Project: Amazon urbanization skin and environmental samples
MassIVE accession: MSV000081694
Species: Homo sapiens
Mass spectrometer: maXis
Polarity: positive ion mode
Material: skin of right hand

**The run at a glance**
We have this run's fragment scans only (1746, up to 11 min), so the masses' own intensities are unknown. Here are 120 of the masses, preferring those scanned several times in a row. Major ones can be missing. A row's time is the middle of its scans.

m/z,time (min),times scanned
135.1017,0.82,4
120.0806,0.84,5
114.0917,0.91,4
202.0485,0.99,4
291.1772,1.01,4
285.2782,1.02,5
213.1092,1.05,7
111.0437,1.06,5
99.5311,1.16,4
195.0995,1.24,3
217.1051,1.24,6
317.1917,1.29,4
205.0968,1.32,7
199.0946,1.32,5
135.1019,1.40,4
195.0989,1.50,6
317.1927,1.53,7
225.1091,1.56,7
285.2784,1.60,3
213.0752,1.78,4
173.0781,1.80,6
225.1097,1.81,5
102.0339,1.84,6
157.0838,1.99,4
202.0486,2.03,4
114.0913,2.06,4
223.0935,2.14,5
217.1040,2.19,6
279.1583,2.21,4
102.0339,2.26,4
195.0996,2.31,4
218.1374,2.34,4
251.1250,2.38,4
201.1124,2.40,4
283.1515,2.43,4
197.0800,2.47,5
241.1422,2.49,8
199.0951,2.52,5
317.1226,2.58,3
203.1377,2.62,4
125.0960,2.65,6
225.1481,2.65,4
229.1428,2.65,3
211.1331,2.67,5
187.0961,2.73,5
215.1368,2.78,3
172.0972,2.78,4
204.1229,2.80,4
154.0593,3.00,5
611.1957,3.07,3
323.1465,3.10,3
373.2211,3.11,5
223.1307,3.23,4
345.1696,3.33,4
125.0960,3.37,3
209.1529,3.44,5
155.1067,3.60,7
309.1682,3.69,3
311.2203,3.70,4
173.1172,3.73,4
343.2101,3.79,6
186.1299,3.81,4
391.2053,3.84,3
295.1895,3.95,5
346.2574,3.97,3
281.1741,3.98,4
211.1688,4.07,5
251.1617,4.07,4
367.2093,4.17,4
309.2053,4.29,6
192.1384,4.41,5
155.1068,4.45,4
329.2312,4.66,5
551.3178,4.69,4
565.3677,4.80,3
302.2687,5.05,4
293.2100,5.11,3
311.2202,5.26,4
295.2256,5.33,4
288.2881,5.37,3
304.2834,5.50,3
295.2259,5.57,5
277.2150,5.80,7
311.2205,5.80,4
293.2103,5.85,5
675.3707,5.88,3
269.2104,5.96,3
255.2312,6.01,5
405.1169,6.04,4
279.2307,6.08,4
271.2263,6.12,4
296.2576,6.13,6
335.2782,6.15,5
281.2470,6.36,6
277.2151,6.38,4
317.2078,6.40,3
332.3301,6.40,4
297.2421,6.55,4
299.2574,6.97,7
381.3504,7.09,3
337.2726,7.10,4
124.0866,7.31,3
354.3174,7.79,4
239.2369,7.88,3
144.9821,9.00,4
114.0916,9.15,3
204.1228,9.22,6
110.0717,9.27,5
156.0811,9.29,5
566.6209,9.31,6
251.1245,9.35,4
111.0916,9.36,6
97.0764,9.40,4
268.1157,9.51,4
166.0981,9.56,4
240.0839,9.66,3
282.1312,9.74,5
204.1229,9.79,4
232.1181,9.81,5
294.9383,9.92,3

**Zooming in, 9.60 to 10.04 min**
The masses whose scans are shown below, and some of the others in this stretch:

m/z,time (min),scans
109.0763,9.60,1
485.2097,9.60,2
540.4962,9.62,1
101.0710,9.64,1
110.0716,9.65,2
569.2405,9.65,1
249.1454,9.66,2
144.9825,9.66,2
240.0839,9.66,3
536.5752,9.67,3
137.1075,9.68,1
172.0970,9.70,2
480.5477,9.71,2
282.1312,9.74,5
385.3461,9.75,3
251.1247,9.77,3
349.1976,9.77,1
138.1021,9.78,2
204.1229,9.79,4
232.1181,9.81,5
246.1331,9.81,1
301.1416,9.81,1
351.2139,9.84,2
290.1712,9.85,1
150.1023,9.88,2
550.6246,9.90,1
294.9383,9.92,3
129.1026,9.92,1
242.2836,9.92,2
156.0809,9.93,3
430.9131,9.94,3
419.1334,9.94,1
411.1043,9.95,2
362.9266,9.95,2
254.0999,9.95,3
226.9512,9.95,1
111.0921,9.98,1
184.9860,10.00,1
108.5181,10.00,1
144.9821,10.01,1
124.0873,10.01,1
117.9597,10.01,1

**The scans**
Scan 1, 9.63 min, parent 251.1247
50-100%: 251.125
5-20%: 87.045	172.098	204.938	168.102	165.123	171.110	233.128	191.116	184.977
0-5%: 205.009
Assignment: Losses from the precursor: C3H2O3 to 165.123. Fragments with one fitting formula: 165.123 C6H17N2O3+. No confident formula. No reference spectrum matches.

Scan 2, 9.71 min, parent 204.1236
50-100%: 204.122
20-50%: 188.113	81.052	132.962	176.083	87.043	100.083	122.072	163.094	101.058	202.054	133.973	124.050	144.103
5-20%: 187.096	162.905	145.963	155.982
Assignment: Losses from the precursor: NH3 to 187.096, C2H4O2 to 144.103. Fragments with one fitting formula: 144.103 C7H14NO2+, 87.043 C4H7O2+. No confident formula. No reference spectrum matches.

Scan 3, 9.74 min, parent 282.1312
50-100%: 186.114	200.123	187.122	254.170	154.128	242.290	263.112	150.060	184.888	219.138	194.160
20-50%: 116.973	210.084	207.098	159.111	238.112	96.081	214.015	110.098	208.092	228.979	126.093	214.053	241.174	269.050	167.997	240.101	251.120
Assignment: Losses from the precursor: C2H5NO2 to 207.098. Fragments with one fitting formula: 110.098 C7H12N+, 96.081 C6H10N+. No confident formula. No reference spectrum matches.

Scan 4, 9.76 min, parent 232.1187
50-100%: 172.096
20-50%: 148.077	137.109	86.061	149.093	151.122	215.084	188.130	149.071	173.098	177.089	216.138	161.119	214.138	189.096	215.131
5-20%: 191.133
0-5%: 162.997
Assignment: Ion formula probably C10H18NO5+. Another ion of the same compound would help confirm this.

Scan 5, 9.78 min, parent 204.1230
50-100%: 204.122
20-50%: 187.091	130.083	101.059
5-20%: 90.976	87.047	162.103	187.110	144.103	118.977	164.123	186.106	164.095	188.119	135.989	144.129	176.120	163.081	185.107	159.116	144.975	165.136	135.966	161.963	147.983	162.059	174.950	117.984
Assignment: Ion formula probably C9H18NO4+. Some main peaks are unassigned, so the spectrum may be mixed.

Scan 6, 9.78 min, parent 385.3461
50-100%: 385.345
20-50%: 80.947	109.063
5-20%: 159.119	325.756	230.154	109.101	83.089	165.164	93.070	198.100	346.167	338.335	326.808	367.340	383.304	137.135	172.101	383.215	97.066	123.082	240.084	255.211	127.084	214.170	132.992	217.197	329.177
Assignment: Ion formula probably C27H45O+. Some main peaks are unassigned, so the spectrum may be mixed.

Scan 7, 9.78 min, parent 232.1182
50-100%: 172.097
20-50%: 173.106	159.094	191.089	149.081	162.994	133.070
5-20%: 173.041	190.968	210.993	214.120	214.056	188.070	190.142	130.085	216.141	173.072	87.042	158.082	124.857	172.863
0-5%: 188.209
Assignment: Ion formula probably C10H18NO5+. Another ion of the same compound would help confirm this.

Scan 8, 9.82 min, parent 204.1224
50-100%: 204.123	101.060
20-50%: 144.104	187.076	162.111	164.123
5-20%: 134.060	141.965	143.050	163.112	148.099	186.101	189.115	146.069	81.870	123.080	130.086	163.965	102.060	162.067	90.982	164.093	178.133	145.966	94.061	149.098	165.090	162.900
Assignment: Ion formula probably C9H18NO4+. Some main peaks are unassigned, so the spectrum may be mixed.

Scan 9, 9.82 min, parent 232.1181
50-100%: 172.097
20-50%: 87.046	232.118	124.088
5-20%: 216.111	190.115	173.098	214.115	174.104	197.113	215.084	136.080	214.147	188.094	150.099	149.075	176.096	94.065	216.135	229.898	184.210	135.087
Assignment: Ion formula probably C10H18NO5+.

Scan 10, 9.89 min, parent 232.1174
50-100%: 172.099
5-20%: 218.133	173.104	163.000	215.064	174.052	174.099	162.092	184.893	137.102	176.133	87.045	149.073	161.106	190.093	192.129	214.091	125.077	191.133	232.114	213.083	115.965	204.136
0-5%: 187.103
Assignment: Ion formula probably C10H18NO5+. Another ion of the same compound would help confirm this. Some main peaks are unassigned, so the spectrum may be mixed.

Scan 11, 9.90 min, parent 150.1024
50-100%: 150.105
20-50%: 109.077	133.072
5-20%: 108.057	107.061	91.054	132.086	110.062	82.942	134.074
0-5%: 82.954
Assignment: Fragments with one fitting formula: 109.077 C6H9N2+, 91.054 C7H7+. Commonly read as 91.054 (benzyl or tropylium), though other structures fit. No confident formula. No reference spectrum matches.

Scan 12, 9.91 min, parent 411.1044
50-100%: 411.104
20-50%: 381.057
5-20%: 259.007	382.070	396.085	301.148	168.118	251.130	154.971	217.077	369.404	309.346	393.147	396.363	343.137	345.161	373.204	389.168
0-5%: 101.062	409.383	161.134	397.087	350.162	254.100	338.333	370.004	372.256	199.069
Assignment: Ion formula probably C20H20NaO8+.

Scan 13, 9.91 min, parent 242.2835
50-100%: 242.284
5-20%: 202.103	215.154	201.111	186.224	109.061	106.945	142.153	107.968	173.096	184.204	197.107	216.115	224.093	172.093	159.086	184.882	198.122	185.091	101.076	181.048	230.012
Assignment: Composition C16H36N+; not identified further. This scan alone may not settle the call.

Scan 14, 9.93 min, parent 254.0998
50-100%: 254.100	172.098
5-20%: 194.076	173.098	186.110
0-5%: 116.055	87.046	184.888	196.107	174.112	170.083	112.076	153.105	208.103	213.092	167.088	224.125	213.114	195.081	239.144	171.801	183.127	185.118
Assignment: Tentatively 2-[acetyl(2-acetyloxyethyl)amino]ethyl acetate, CC(=O)OCCN(CCOC(C)=O)C(C)=O (C10H17NO5, [M+Na]+). This scan alone may not settle the call. Estimated probability 0.56.
Candidates for C10H17NO5 [M+Na]+, with the chance of each: 2-[acetyl(2-acetyloxyethyl)amino]ethyl acetate, CC(=O)OCCN(CCOC(C)=O)C(C)=O: 56% | not listed: 44%
Annotated peaks: 172.098: C8H14NO3+ (C2H3NaO2 lost) | 254.100: C10H17NNaO5+ precursor

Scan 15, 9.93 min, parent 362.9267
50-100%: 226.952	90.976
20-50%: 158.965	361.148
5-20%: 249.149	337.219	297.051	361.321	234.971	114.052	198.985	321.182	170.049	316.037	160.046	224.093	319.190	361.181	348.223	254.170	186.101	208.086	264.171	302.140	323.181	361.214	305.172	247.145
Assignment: Ion formula probably C11H6Cl3N4O2S+.

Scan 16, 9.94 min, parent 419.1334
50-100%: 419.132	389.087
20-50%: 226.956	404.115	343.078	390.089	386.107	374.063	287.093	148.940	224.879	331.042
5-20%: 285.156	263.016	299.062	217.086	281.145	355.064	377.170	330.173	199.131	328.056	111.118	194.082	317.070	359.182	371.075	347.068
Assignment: Likely formula C21H22O9 ([M+H]+, ion C21H23O9+). Some main peaks are unassigned, so the spectrum may be mixed.

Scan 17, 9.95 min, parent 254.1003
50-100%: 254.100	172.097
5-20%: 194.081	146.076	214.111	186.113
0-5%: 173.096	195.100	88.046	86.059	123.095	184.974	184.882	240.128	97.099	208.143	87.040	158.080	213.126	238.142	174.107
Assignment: Tentatively 2-[acetyl(2-acetyloxyethyl)amino]ethyl acetate, CC(=O)OCCN(CCOC(C)=O)C(C)=O (C10H17NO5, [M+Na]+). This scan alone may not settle the call. Estimated probability 0.54.
Candidates for C10H17NO5 [M+Na]+, with the chance of each: 2-[acetyl(2-acetyloxyethyl)amino]ethyl acetate, CC(=O)OCCN(CCOC(C)=O)C(C)=O: 54% | not listed: 46%
Annotated peaks: 86.059: C4H8NO+ (C6H9NaO4 lost) | 172.097: C8H14NO3+ (C2H3NaO2 lost) | 186.113: C9H16NO3+ (CHNaO2 lost) | 194.081: C10H12NO3+ | 195.100: C9H16NaO3+ (CHNO2 lost) | 254.100: C10H17NNaO5+ precursor

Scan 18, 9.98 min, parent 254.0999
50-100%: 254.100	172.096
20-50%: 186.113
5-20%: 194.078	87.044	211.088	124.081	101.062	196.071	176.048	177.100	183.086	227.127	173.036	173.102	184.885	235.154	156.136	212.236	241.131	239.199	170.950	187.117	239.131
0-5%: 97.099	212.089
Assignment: Ion formula probably C10H17NNaO5+. Estimated probability 0.64. Class: Carboxylic acids and derivatives.
Candidates for C10H17NO5 [M+Na]+, with the chance of each: 2-[acetyl(2-acetyloxyethyl)amino]ethyl acetate, CC(=O)OCCN(CCOC(C)=O)C(C)=O: 38% | not listed: 62%
Annotated peaks: 87.044: C4H7O2+ (C6H10NNaO3 lost) | 172.096: C8H14NO3+ (C2H3NaO2 lost) | 186.113: C9H16NO3+ (CHNaO2 lost) | 194.078: C8H13NNaO3+ (C2H4O2 lost) | 254.100: C10H17NNaO5+ precursor

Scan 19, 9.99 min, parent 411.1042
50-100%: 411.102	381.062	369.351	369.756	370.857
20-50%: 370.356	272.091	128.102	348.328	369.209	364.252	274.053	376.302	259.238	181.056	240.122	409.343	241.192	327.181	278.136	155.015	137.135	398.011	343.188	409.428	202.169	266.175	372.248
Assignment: Ion formula probably C20H20NaO8+. Some main peaks are unassigned, so the spectrum may be mixed.

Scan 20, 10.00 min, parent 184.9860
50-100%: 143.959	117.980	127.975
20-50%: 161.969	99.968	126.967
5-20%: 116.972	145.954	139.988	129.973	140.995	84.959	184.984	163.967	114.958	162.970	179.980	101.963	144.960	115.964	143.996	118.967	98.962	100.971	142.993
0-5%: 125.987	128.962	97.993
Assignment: Reads as inorganic or metal-containing ion. Estimated probability 0.80.

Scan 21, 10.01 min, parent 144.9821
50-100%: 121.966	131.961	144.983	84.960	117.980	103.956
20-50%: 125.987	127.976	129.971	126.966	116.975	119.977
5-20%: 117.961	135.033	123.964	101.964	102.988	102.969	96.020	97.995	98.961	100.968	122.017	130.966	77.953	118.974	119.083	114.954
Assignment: Probably not a sample metabolite as such: iron adduct ion, FeC3H7NO2+. This scan alone may not settle the call. Estimated probability 0.93.

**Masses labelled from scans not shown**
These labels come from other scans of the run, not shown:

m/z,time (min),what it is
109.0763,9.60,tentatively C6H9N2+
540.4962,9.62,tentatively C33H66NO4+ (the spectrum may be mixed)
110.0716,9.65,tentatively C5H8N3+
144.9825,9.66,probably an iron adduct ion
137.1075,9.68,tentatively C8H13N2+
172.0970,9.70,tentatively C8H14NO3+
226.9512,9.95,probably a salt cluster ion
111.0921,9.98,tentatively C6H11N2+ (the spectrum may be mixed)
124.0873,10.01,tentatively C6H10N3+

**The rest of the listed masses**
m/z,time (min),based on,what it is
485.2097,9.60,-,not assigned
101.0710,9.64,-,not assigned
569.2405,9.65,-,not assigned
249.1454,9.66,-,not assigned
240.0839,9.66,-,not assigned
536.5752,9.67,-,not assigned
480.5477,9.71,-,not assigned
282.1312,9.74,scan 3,not assigned
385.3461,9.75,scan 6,tentatively C27H45O+ (the spectrum may be mixed)
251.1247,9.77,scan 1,not assigned
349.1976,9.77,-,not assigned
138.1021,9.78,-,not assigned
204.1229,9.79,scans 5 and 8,tentatively C9H18NO4+ (the spectrum may be mixed)
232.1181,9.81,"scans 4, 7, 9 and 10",tentatively C10H18NO5+
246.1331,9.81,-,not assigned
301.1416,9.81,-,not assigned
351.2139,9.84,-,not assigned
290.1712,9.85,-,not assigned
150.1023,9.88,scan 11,not assigned
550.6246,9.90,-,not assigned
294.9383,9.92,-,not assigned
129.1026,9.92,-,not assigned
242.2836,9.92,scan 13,probably C16H36N+
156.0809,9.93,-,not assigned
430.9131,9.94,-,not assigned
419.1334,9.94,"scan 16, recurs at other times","probably C21H22O9 [M+H]+ (the spectrum may be mixed) (perhaps background, or a peak's tail)"
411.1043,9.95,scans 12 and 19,tentatively C20H20NaO8+
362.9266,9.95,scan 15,tentatively C11H6Cl3N4O2S+
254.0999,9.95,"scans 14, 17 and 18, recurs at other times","tentatively 2-[acetyl(2-acetyloxyethyl)amino]ethyl acetate, C10H17NO5 [M+Na]+, usually a lab contaminant (perhaps background, or a peak's tail)"
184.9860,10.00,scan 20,probably an inorganic or metal-containing ion
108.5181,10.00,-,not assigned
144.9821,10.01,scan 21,probably an iron adduct ion
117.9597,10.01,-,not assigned